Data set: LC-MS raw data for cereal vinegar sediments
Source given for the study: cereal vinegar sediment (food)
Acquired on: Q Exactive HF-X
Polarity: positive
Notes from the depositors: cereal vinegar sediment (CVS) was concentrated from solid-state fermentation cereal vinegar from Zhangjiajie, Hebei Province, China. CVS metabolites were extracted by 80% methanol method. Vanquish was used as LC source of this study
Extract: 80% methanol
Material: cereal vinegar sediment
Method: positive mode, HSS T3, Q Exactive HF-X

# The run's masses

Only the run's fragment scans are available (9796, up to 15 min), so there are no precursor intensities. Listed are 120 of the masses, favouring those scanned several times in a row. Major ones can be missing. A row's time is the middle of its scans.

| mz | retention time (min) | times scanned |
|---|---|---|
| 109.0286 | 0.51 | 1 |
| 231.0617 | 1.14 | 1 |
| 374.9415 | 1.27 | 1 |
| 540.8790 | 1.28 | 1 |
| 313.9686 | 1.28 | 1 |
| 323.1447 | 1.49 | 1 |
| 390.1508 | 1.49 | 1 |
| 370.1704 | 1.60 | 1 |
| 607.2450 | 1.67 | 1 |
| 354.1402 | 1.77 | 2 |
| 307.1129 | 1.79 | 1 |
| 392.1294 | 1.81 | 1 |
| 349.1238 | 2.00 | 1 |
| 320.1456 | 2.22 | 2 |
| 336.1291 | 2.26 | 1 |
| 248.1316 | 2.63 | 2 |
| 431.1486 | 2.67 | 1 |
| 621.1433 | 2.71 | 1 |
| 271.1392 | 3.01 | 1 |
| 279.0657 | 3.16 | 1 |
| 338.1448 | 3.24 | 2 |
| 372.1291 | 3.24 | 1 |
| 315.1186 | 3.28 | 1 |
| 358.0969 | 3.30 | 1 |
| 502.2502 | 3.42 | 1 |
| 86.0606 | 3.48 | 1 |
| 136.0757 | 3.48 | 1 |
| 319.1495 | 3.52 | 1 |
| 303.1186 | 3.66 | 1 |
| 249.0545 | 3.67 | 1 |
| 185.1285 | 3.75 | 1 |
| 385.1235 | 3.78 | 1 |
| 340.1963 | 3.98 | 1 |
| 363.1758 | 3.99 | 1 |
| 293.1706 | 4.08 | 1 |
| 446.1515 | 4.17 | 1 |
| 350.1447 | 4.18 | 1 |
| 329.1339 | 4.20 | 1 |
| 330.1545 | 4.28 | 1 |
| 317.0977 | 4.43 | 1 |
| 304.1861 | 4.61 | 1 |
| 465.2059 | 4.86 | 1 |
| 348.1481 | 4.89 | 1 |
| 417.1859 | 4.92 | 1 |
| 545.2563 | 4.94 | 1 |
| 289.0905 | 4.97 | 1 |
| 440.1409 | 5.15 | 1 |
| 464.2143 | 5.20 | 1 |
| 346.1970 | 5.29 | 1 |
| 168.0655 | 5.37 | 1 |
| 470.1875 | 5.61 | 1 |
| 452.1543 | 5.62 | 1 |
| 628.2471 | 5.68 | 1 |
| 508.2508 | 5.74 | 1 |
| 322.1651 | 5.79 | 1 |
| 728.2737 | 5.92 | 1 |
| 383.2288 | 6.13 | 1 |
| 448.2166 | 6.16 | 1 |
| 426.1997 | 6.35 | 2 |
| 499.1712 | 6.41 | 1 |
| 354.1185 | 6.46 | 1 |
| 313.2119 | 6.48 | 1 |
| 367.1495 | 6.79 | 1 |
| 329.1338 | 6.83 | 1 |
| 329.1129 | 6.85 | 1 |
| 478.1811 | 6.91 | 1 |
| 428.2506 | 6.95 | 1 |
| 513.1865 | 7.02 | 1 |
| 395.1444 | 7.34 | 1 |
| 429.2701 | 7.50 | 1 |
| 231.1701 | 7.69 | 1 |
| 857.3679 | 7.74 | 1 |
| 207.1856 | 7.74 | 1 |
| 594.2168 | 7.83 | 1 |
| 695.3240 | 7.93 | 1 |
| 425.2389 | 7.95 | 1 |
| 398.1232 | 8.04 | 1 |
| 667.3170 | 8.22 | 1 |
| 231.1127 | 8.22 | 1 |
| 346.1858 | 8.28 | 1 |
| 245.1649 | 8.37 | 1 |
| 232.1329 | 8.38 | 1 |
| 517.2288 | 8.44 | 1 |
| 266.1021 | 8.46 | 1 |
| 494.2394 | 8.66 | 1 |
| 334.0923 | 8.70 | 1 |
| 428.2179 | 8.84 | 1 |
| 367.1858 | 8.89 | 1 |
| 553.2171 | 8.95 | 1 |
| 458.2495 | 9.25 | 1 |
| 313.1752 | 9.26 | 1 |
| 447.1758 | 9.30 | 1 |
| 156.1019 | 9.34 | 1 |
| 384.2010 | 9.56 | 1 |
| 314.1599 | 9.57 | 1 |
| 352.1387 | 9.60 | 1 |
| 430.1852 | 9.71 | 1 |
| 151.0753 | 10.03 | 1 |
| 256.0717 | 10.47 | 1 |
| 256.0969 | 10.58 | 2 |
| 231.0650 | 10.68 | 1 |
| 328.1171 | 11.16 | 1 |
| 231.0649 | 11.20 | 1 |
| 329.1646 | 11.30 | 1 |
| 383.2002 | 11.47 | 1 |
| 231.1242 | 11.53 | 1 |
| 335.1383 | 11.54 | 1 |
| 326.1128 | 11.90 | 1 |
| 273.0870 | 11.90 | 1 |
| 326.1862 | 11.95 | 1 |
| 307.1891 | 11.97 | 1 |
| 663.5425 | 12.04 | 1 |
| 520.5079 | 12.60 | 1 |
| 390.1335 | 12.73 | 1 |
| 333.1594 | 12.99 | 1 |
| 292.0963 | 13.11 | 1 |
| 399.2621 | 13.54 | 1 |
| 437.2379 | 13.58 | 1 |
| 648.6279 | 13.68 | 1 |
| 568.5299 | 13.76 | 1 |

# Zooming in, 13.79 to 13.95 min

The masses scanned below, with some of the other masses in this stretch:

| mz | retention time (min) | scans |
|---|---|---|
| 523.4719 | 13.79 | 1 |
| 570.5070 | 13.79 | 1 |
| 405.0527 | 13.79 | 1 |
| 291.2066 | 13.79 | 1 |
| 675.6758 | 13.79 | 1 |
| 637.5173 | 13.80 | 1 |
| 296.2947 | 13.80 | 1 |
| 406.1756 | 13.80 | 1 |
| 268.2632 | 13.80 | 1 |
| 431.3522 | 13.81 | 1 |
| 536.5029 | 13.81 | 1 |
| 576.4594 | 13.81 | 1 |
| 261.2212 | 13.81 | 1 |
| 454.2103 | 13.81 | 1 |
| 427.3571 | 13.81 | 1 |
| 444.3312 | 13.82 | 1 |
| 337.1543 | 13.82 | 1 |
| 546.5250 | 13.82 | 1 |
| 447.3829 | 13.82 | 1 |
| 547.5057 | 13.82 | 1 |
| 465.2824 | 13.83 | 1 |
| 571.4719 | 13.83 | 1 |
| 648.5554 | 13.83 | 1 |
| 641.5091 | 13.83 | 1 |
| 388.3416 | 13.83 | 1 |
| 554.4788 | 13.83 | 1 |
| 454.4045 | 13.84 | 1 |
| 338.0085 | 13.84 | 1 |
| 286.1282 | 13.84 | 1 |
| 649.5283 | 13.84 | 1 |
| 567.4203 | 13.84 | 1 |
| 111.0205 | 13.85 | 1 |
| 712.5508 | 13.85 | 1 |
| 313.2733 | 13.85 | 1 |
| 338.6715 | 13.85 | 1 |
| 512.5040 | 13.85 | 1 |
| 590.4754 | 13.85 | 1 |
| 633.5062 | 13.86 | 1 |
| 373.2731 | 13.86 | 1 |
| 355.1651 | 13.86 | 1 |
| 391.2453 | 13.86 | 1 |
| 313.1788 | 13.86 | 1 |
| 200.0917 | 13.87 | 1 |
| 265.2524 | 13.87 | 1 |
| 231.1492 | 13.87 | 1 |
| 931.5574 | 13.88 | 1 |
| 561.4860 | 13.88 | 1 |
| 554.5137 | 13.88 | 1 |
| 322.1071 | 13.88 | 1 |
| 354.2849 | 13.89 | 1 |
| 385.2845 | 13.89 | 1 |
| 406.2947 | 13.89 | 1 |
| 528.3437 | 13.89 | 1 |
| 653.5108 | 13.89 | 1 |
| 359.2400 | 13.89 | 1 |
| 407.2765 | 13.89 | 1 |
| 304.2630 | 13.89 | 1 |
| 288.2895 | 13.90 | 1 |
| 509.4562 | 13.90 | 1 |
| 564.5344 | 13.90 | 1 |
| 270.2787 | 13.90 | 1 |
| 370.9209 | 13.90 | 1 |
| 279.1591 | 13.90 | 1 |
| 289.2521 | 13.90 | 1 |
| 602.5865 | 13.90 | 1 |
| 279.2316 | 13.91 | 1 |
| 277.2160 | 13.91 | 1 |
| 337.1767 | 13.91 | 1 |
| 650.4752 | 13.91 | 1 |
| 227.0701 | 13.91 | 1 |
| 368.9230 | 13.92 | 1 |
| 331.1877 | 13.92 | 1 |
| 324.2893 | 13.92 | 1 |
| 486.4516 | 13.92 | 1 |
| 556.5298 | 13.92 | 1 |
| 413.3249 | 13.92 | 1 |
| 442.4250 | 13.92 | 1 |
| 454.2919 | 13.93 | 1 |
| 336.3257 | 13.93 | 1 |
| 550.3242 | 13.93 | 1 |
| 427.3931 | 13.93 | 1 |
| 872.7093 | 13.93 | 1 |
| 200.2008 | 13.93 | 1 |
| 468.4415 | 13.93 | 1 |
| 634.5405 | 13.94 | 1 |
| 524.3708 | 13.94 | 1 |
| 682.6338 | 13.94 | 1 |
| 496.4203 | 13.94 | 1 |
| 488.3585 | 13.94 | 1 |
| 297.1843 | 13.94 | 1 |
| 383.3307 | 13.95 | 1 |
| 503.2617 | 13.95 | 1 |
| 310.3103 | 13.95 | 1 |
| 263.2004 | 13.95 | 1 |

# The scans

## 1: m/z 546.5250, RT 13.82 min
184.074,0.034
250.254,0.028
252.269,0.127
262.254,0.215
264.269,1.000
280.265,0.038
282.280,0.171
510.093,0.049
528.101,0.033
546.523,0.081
Lipid: Cer 18:1;O2/18:1 (C36H69NO3, [M+H-H2O]+).
Peaks:
  252.269 C17H34N+
  262.254 C18H32N+
  264.269 C18H34N+
  282.280 C18H36NO+
  546.523 C36H68NO2+ (precursor)

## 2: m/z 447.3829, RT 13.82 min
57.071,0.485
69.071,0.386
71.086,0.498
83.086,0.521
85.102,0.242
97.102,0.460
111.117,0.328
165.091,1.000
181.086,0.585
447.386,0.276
Tentative composition C29H51O3+. A better scan would help confirm this.
Peaks:
  57.071 C4H9+
  69.071 C5H9+
  71.086 C5H11+
  83.086 C6H11+
  85.102 C6H13+
  97.102 C7H13+
  111.117 C8H15+
  165.091 C10H13O2+
  181.086 C10H13O3+
  447.386 C29H51O3+ (precursor)
Structure candidates for C29H50O3 [M+H]+, most likely first:
  Tocopherylquinone, CC1=C(C)C(=O)C(CCC(C)(O)CCCC(C)CCCC(C)CCCC(C)C)=C(C)C1=O, p=29%
  Cc1c(O)c(C)c2c(c1CO)OC(C)(CCCC(C)CCCC(C)CCCC(C)C)CC2, p=13%
  CC1=C(C)C2(O)OC(C)(CCCC(C)CCCC(C)CCCC(C)C)CCC2=C(C)C1=O, p=8%
  CC1=C(C)C2=C(CCC(C)(CCCC(C)CCCC(C)CCCC(C)C)O2)C(C)(O)C1=O, p=6%
  Cc1c(C)c2c(c(C)c1OO)CCC(C)(CCCC(C)CCCC(C)CCCC(C)C)O2, p=5%
  not listed, p=39%

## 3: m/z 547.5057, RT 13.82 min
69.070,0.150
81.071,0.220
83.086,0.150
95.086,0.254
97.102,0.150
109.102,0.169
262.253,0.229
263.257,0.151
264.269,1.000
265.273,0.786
By mass alone: 109.102 C8H13+, 97.102 C7H13+, 95.086 C7H11+, 83.086 C6H11+, 81.071 C6H9+, 69.070 C5H9+.

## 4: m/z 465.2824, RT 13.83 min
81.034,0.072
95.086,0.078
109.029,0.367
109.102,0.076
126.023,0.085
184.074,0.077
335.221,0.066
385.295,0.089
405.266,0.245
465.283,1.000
Candidate ion formulas, none certain: C24H42NaO7+ 0.51. The first would be C24H42O7 as [M+Na]+. Assuming C24H42NaO7+: fragments: 405.266 C24H37O5+, 335.221 C18H32NaO4+, 109.102 C8H13+, 109.029 C6H5O2+, 95.086 C7H11+, 81.034 C5H5O+.

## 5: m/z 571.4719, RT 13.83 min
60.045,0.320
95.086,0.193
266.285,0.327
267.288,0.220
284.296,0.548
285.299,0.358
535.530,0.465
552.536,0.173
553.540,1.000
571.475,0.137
By mass alone: 95.086 C7H11+, 60.045 C2H6NO+.

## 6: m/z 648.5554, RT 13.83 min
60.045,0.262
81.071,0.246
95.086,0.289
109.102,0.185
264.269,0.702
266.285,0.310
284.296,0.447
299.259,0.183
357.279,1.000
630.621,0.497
Tentative composition C40H74NO5+.
Peaks:
  81.071 C6H9+
  95.086 C7H11+
  109.102 C8H13+
  264.269 C18H34N+
  266.285 C18H36N+
  284.296 C18H38NO+
  299.259 C18H35O3+

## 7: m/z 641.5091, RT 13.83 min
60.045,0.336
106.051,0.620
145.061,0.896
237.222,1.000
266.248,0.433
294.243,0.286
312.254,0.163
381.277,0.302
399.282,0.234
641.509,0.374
Likely formula C36H68N2O7 ([M+H]+, ion C36H69N2O7+). Class: Carboxylic acids and derivatives.
Peaks:
  60.045 C2H6NO+
  106.051 C3H8NO3+
  145.061 C5H9N2O3+
  237.222 C16H29O+
  312.254 C18H34NO3+
  381.277 C21H37N2O4+
  641.509 C36H69N2O7+ (precursor)
Structure candidates for C36H68N2O7 [M+H]+, most likely first:
  CC(C)CCCCCCCCCCCC(=O)OC(CCCCCCCCCCC(C)C)CC(=O)NCC(=O)NC(CO)C(=O)O, p=10%
  Topostin D (D640), CCCCCCCCCCCCCC(CC(=O)NCC(=O)NC(CO)C(=O)O)OC(=O)CCCCCCCCCCCC(C)C, p=8%
  not listed, p=82%

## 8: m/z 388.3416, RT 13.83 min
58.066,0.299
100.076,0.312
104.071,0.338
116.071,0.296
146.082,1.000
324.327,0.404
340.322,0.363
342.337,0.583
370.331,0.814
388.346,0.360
Likely formula C22H45NO4 ([M+H]+, ion C22H46NO4+).
Peaks:
  58.066 C3H8N+
  100.076 C5H10NO+
  104.071 C4H10NO2+
  116.071 C5H10NO2+
  146.082 C6H12NO3+
  324.327 C21H42NO+ (loss of CH2O2 + H2O)
  340.322 C21H42NO2+ (loss of CH4O2)
  342.337 C21H44NO2+ (loss of CH2O2)
  388.346 C22H46NO4+ (precursor)

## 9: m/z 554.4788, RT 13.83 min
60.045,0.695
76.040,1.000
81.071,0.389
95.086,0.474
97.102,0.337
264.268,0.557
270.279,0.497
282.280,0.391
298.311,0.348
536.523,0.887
Likely formula C33H63NO5 ([M+H]+, ion C33H64NO5+). This ion alone may not settle the call.
Peaks:
  60.045 C2H6NO+
  76.040 C2H6NO2+
  81.071 C6H9+
  95.086 C7H11+
  97.102 C7H13+
  270.279 C17H36NO+
  282.280 C18H36NO+
  298.311 C19H40NO+

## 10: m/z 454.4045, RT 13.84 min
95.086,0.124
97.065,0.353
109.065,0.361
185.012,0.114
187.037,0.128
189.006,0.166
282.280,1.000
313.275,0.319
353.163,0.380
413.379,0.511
Tentative composition C31H52NO+.
Peaks:
  95.086 C7H11+
  97.065 C6H9O+
  109.065 C7H9O+
  282.280 C18H36NO+
  413.379 C29H49O+ (loss of C2H3N)

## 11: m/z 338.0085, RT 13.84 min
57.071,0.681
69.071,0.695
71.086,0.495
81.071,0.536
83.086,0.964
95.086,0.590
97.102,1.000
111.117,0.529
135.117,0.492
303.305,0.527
By mass alone: 135.117 C10H15+, 111.117 C8H15+, 97.102 C7H13+, 95.086 C7H11+, 83.086 C6H11+, 81.071 C6H9+, 71.086 C5H11+, 69.071 C5H9+, 57.071 C4H9+.

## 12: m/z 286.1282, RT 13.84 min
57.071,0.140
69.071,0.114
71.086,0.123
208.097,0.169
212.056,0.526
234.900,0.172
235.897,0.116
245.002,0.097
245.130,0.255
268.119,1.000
Formula C13H19NO6 ([M+H]+), rings plus double bonds: 5. No structure assigned.
Peaks:
  57.071 C4H9+
  69.071 C5H9+
  71.086 C5H11+
  208.097 C11H14NO3+ (loss of C2H6O3)
  212.056 C9H10NO5+ (loss of C4H10O)
  268.119 C13H18NO5+ (loss of H2O)

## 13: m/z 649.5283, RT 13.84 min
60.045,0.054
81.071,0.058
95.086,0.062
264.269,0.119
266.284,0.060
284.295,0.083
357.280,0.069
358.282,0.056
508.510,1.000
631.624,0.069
Neutral losses: C2H8NO4P to 508.510. By mass alone: 95.086 C7H11+, 81.071 C6H9+, 60.045 C2H6NO+. Candidate ion formulas, none certain: C35H74N2O6P+ 0.10.

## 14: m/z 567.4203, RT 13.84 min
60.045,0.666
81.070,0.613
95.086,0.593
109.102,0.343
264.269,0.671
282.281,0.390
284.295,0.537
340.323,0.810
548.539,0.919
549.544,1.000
Tentative composition C40H55O2+. This spectrum alone may not be enough to confirm it. Some main peaks are unassigned, so the spectrum may be mixed.

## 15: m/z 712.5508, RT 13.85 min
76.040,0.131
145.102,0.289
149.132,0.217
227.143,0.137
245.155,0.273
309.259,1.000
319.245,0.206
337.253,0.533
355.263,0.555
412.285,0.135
Likely formula C44H73NO6 ([M+H]+, ion C44H74NO6+). Class: Steroids and steroid derivatives.
Peaks:
  76.040 C2H6NO2+
  145.102 C11H13+
  149.132 C11H17+
  245.155 C16H21O2+
  309.259 C23H33+
  337.253 C24H33O+
  412.285 C23H40O6+•
Structure candidates for C44H73NO6 [M+H]+, most likely first:
  CCCCCCCCC=CCCCCCCCC(=O)OC1CCC2(C)C(CCC3C2CC(=O)C2(C)C(C(C)CCC(=O)NCC(=O)O)CCC32)C1 (in silico), p=19%
  not listed, p=81%

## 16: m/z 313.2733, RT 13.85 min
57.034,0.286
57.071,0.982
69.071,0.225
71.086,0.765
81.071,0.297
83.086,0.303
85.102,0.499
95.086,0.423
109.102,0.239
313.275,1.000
Ion formula C19H37O3+; adduct and structure open.
Peaks:
  57.034 C3H5O+
  57.071 C4H9+
  69.071 C5H9+
  71.086 C5H11+
  81.071 C6H9+
  83.086 C6H11+
  85.102 C6H13+
  95.086 C7H11+
  109.102 C8H13+
  313.275 C19H37O3+ (precursor)

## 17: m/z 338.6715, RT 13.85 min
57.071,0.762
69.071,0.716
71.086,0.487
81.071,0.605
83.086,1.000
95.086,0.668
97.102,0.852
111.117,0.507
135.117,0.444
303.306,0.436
By mass alone: 135.117 C10H15+, 111.117 C8H15+, 97.102 C7H13+, 95.086 C7H11+, 83.086 C6H11+, 81.071 C6H9+, 71.086 C5H11+, 69.071 C5H9+, 57.071 C4H9+.

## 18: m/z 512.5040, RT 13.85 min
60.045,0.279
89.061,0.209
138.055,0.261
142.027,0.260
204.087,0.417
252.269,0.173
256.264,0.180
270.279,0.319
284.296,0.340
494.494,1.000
Likely formula C32H65NO3 ([M+H]+, ion C32H66NO3+). Class: Sphingolipids.
Peaks:
  60.045 C2H6NO+
  252.269 C17H34N+
  256.264 C16H34NO+
  270.279 C17H36NO+
  284.296 C18H38NO+
  494.494 C32H64NO2+ (loss of H2O)

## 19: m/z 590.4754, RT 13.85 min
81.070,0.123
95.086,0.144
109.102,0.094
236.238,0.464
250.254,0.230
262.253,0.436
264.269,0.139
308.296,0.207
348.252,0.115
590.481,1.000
By mass alone: 109.102 C8H13+, 95.086 C7H11+, 81.070 C6H9+.

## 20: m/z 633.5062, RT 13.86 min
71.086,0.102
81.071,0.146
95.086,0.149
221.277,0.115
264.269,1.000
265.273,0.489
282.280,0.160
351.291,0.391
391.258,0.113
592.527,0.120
By mass alone: 95.086 C7H11+, 81.071 C6H9+, 71.086 C5H11+.

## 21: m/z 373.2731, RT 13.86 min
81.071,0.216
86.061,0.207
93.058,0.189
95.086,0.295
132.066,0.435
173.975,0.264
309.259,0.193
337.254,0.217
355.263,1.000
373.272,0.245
Ion formula C24H37O3+; adduct and structure open.
Peaks:
  81.071 C6H9+
  95.086 C7H11+
  309.259 C23H33+ (loss of CH2O2 + H2O)
  337.254 C24H33O+ (loss of 2 H2O)
  355.263 C24H35O2+ (loss of H2O)
  373.272 C24H37O3+ (precursor)

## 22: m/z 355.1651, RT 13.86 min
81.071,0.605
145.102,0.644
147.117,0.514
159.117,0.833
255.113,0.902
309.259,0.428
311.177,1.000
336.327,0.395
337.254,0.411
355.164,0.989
Neutral losses: CO2 to 311.177. By mass alone: 159.117 C12H15+, 147.117 C11H15+, 145.102 C11H13+, 81.071 C6H9+. Candidate ion formulas, none certain: C20H23N2O4+ 0.46.

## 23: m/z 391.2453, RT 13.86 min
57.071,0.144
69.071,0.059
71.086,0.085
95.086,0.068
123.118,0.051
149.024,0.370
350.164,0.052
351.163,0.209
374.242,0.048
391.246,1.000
Tentative composition C21H36NaO5+.
Peaks:
  57.071 C4H9+
  69.071 C5H9+
  71.086 C5H11+
  95.086 C7H11+
  123.118 C9H15+
  149.024 C8H5O3+
  391.246 C21H36NaO5+ (precursor)

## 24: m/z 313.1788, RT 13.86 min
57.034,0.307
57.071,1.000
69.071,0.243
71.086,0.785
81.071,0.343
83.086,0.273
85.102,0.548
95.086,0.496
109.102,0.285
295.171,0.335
Formula only (level 4): ion C20H25O3+; adduct uncertain.
Peaks:
  57.034 C3H5O+
  57.071 C4H9+
  69.071 C5H9+
  71.086 C5H11+
  81.071 C6H9+
  83.086 C6H11+
  85.102 C6H13+
  95.086 C7H11+
  109.102 C8H13+
  295.171 C20H23O2+ (loss of H2O)

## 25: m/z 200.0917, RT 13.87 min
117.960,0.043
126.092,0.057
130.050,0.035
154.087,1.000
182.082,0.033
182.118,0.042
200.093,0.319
Ion formula C9H14NO4+; adduct and structure open. Class: Carboxylic acids and derivatives.
Peaks:
  126.092 C7H12NO+ (loss of C2H2O3)
  154.087 C8H12NO2+ (loss of CH2O2)
  200.093 C9H14NO4+ (precursor)

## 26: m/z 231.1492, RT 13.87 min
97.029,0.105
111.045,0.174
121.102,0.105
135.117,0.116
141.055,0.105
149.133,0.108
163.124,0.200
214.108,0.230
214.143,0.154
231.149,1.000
By mass alone: 163.124 C10H15N2+, 149.133 C11H17+, 135.117 C10H15+, 121.102 C9H13+.

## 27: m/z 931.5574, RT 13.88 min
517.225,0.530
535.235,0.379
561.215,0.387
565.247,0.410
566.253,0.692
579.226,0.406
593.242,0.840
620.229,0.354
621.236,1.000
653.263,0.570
Tentative composition C56H75N4O8+.
Peaks:
  561.215 C33H29N4O5+
  565.247 C33H33N4O5+
  566.253 C30H36N3O8+
  579.226 C33H31N4O6+
  593.242 C34H33N4O6+
  621.236 C35H33N4O7+
  653.263 C36H37N4O8+
Structure candidates for C56H74N4O8 [M+H]+, most likely first:
  C=CC1=C(C)C2=NC1=CC1=NC(=C(CC)C1=CO)C=C1N=C3C(=C1C)C(=O)OC(OC)(C(=O)OC)C3=C1NC(=C2)C(C)C1CCC(=O)OCC=C(C)CCCC(C)CCCC(C)CCCC(C)C, p=16%
  C=CC1=C(C)C2=NC1=CC1=NC(=C(CC)C1=CO)C=C1N=C(C(C(=O)OC)=C1C)C(C(=O)C(=O)OC)=C1NC(=C2)C(C)C1CCC(=O)OCC=C(C)CCCC(C)CCCC(C)CCCC(C)C, p=13%
  not listed, p=71%

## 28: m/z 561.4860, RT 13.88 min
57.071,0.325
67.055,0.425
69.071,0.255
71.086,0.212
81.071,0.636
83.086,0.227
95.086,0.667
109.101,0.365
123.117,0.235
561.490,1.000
Ion formula C36H65O4+; adduct and structure open.
Peaks:
  57.071 C4H9+
  67.055 C5H7+
  69.071 C5H9+
  71.086 C5H11+
  81.071 C6H9+
  83.086 C6H11+
  95.086 C7H11+
  109.101 C8H13+
  123.117 C9H15+
  561.490 C36H65O4+ (precursor)

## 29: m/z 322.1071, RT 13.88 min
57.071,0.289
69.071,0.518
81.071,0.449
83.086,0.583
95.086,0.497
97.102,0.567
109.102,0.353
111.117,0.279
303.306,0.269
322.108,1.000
Precursor ion composition C19H16NO4+; no structure assigned.
Peaks:
  69.071 C5H9+
  81.071 C6H9+
  322.108 C19H16NO4+ (precursor)

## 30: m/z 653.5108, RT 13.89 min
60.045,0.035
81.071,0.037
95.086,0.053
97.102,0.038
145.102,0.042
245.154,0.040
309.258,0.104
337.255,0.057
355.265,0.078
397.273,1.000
Tentative composition C40H70NaO5+.
Peaks:
  95.086 C7H11+
  145.102 C11H13+
  245.154 C16H21O2+
  309.258 C23H33+
  337.255 C24H33O+
  355.265 C24H35O2+
  397.273 C24H38NaO3+

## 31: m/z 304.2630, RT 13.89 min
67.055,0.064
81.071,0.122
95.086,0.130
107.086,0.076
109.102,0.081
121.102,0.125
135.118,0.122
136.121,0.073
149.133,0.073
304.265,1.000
Ion formula C20H34NO+; adduct and structure open.
Peaks:
  67.055 C5H7+
  81.071 C6H9+
  95.086 C7H11+
  107.086 C8H11+
  109.102 C8H13+
  121.102 C9H13+
  135.118 C10H15+
  149.133 C11H17+
  304.265 C20H34NO+ (precursor)

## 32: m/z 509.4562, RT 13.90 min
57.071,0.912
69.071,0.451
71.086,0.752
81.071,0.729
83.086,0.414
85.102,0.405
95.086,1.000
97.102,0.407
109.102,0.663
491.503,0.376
Tentative composition C32H61O4+.
Peaks:
  57.071 C4H9+
  69.071 C5H9+
  71.086 C5H11+
  81.071 C6H9+
  83.086 C6H11+
  85.102 C6H13+
  95.086 C7H11+
  97.102 C7H13+
  109.102 C8H13+

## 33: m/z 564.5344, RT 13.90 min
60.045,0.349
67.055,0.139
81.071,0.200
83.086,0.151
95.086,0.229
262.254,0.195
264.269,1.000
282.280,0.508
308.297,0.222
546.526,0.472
Appears at about the same time as scan 1, and the two masses fit one molecule, C36H69NO3, as [M+H-H2O]+ there and [M+H]+ here. Level 3: Cer 18:1;O2/18:1 | C36H69NO3 | [M+H]+. Double-bond positions are not determined.
Peaks:
  60.045 C2H6NO+
  67.055 C5H7+
  81.071 C6H9+
  83.086 C6H11+
  95.086 C7H11+
  262.254 C18H32N+
  264.269 C18H34N+
  282.280 C18H36NO+
  308.297 C20H38NO+
  546.526 C36H68NO2+ (loss of H2O)

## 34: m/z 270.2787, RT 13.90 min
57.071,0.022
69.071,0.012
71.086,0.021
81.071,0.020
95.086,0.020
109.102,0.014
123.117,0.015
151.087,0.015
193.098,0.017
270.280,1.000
Ion formula C17H36NO+; adduct and structure open.
Peaks:
  57.071 C4H9+
  69.071 C5H9+
  71.086 C5H11+
  81.071 C6H9+
  95.086 C7H11+
  109.102 C8H13+
  123.117 C9H15+
  270.280 C17H36NO+ (precursor)

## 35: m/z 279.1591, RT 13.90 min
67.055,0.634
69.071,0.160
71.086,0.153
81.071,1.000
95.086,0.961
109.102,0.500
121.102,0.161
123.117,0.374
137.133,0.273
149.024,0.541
Likely formula C16H22O4 ([M+H]+, ion C16H23O4+).
Peaks:
  67.055 C5H7+
  69.071 C5H9+
  71.086 C5H11+
  81.071 C6H9+
  95.086 C7H11+
  109.102 C8H13+
  121.102 C9H13+
  123.117 C9H15+
  137.133 C10H17+
  149.024 C8H5O3+

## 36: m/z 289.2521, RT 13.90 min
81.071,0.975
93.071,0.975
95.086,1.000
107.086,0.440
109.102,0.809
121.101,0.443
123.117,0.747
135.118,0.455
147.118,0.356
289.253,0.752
Ion formula C20H33O+; adduct and structure open. Class: Prenol lipids.
Peaks:
  81.071 C6H9+
  93.071 C7H9+
  95.086 C7H11+
  107.086 C8H11+
  109.102 C8H13+
  121.101 C9H13+
  123.117 C9H15+
  135.118 C10H15+
  147.118 C11H15+
  289.253 C20H33O+ (precursor)

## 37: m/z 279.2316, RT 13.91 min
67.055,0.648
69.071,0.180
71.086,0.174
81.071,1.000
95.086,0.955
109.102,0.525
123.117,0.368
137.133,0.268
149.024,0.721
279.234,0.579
Ion formula C18H31O2+; adduct and structure open.
Peaks:
  67.055 C5H7+
  69.071 C5H9+
  71.086 C5H11+
  81.071 C6H9+
  95.086 C7H11+
  109.102 C8H13+
  123.117 C9H15+
  137.133 C10H17+
  279.234 C18H31O2+ (precursor)

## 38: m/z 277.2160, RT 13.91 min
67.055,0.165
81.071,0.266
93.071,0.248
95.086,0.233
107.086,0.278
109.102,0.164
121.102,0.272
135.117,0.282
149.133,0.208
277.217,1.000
Ion formula C18H29O2+; adduct and structure open. Possibly formed in the source.
Peaks:
  67.055 C5H7+
  81.071 C6H9+
  93.071 C7H9+
  95.086 C7H11+
  107.086 C8H11+
  109.102 C8H13+
  121.102 C9H13+
  135.117 C10H15+
  149.133 C11H17+
  277.217 C18H29O2+ (precursor)

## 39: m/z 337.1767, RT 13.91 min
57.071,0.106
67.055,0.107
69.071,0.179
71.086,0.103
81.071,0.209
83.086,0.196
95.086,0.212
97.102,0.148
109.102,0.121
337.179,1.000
Likely formula C20H26O3 ([M+Na]+, ion C20H26NaO3+).
Peaks:
  57.071 C4H9+
  67.055 C5H7+
  69.071 C5H9+
  71.086 C5H11+
  81.071 C6H9+
  83.086 C6H11+
  95.086 C7H11+
  97.102 C7H13+
  109.102 C8H13+
  337.179 C20H26NaO3+ (precursor)

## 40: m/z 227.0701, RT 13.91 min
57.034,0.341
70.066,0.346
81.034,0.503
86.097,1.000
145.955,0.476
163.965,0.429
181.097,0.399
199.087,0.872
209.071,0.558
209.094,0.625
By mass alone: 86.097 C5H12N+, 81.034 C5H5O+, 70.066 C4H8N+, 57.034 C3H5O+.

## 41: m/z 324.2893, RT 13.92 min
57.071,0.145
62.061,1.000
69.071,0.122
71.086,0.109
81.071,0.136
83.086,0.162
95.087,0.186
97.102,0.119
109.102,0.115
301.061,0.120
N-acylethanolamine; NAE 18:2; C20H37NO2; [M+H]+. Double-bond position and branching are not determined.
Peaks:
  57.071 C4H9+
  62.061 C2H8NO+
  69.071 C5H9+
  71.086 C5H11+
  81.071 C6H9+
  83.086 C6H11+
  95.087 C7H11+
  97.102 C7H13+
  109.102 C8H13+

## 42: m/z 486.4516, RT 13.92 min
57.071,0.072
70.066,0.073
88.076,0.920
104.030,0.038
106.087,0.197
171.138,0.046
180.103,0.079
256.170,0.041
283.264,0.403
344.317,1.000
Tentative composition C29H60NO4+.
Peaks:
  57.071 C4H9+
  70.066 C4H8N+
  88.076 C4H10NO+
  106.087 C4H12NO2+
  171.138 C10H19O2+
  283.264 C18H35O2+
  344.317 C20H42NO3+

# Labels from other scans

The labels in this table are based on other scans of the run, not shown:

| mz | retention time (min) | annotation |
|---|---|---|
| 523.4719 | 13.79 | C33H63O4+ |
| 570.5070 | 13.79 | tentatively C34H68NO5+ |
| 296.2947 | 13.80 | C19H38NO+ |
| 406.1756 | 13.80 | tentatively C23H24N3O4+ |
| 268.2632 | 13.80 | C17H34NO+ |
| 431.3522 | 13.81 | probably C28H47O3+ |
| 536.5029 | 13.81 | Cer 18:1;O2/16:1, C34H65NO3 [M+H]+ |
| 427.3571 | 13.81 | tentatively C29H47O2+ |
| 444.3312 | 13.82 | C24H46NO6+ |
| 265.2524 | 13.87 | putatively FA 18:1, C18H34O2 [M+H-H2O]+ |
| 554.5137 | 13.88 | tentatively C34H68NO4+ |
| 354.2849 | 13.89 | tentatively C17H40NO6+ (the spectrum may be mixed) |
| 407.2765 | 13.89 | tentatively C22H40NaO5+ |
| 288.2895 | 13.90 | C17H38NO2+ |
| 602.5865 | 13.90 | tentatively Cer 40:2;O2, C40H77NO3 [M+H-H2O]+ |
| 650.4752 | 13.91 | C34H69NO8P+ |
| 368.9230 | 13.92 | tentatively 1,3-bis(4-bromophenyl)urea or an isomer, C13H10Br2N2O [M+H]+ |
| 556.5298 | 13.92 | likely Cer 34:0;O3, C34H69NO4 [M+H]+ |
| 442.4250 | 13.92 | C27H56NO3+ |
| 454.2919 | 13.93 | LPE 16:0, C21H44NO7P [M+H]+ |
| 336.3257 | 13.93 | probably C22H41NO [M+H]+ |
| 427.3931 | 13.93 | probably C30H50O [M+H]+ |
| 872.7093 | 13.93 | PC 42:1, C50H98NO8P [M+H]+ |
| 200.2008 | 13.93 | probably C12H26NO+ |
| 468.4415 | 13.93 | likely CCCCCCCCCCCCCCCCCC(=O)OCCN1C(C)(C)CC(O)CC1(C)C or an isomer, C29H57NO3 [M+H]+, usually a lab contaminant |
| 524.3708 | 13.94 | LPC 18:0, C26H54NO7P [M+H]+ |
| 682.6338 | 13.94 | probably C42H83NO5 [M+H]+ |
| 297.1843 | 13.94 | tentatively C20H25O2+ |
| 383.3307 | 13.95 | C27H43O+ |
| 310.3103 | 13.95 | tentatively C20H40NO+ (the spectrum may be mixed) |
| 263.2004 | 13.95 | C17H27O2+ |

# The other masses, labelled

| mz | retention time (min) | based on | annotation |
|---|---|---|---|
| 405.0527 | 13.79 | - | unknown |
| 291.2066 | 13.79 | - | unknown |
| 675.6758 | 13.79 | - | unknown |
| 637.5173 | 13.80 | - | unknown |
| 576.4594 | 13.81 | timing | probably [M+Na]+ of the molecule that gives 554.4788 (C33H63NO5) |
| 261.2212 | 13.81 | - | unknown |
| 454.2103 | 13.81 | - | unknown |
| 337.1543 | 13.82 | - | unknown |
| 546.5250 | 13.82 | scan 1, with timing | probably [M+H-H2O]+ of the molecule that gives 564.5344 (Cer 18:1;O2/18:1) |
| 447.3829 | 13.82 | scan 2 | tentatively C29H51O3+ |
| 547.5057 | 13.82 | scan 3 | unknown |
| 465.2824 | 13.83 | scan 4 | unknown |
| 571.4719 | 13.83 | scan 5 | unknown |
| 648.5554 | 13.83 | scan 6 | tentatively C40H74NO5+ |
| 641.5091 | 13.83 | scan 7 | probably C36H68N2O7 [M+H]+ |
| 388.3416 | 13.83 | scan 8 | probably C22H45NO4 [M+H]+ |
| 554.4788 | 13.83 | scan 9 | probably C33H63NO5 [M+H]+ |
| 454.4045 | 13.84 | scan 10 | tentatively C31H52NO+ |
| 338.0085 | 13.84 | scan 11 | unknown |
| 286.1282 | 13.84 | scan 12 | probably C13H19NO6 [M+H]+ |
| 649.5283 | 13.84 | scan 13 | unknown |
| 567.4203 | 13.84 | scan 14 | tentatively C40H55O2+ (the spectrum may be mixed) |
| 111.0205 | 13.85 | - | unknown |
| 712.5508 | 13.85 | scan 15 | probably C44H73NO6 [M+H]+ |
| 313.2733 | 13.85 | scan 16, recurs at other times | C19H37O3+ (perhaps background, or a peak's tail) |
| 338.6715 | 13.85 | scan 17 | unknown |
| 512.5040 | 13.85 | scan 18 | probably C32H65NO3 [M+H]+ |
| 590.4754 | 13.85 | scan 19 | unknown |
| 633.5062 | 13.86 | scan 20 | unknown |
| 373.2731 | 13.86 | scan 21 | C24H37O3+ |
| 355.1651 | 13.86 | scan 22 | unknown |
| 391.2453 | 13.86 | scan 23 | tentatively C21H36NaO5+ |
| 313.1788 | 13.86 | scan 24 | C20H25O3+ |
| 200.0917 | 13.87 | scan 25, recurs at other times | C9H14NO4+ (perhaps background, or a peak's tail) |
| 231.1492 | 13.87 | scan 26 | unknown |
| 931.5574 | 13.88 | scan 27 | tentatively C56H75N4O8+ |
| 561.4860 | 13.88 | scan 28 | C36H65O4+ |
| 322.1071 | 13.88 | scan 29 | C19H16NO4+ |
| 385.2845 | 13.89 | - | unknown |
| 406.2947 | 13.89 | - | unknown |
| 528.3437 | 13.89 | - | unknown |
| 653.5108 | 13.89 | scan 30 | tentatively C40H70NaO5+ |
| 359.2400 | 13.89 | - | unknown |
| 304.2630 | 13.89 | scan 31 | C20H34NO+ |
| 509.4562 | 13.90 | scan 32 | tentatively C32H61O4+ |
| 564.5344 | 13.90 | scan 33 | Cer 18:1;O2/18:1, C36H69NO3 [M+H]+ |
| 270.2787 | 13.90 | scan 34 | C17H36NO+ |
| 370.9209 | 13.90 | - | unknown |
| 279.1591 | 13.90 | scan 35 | probably C16H22O4 [M+H]+ |
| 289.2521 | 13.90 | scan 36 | C20H33O+ |
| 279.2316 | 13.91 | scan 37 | C18H31O2+ |
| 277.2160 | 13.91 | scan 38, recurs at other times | C18H29O2+ (perhaps background, or a peak's tail) |
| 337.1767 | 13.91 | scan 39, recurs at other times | probably C20H26O3 [M+Na]+ (perhaps background, or a peak's tail) |
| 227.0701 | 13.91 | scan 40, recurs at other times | unknown (perhaps background, or a peak's tail) |
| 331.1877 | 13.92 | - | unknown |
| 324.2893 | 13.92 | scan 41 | NAE 18:2, C20H37NO2 [M+H]+ |
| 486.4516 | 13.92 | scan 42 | tentatively C29H60NO4+ |
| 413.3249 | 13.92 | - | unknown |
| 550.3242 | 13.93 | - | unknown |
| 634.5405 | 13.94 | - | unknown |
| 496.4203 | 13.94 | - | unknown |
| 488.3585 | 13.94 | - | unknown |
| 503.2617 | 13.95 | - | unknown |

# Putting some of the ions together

- At 13.83 min, 2 masses probably come from one molecule, C33H63NO5: 554.4788 [M+H]+ and 576.4594 [M+Na]+.
- At 13.90 min, 2 masses probably come from one molecule, Cer 18:1;O2/18:1 (C36H69NO3): 564.5344 [M+H]+ and 546.5250 [M+H-H2O]+.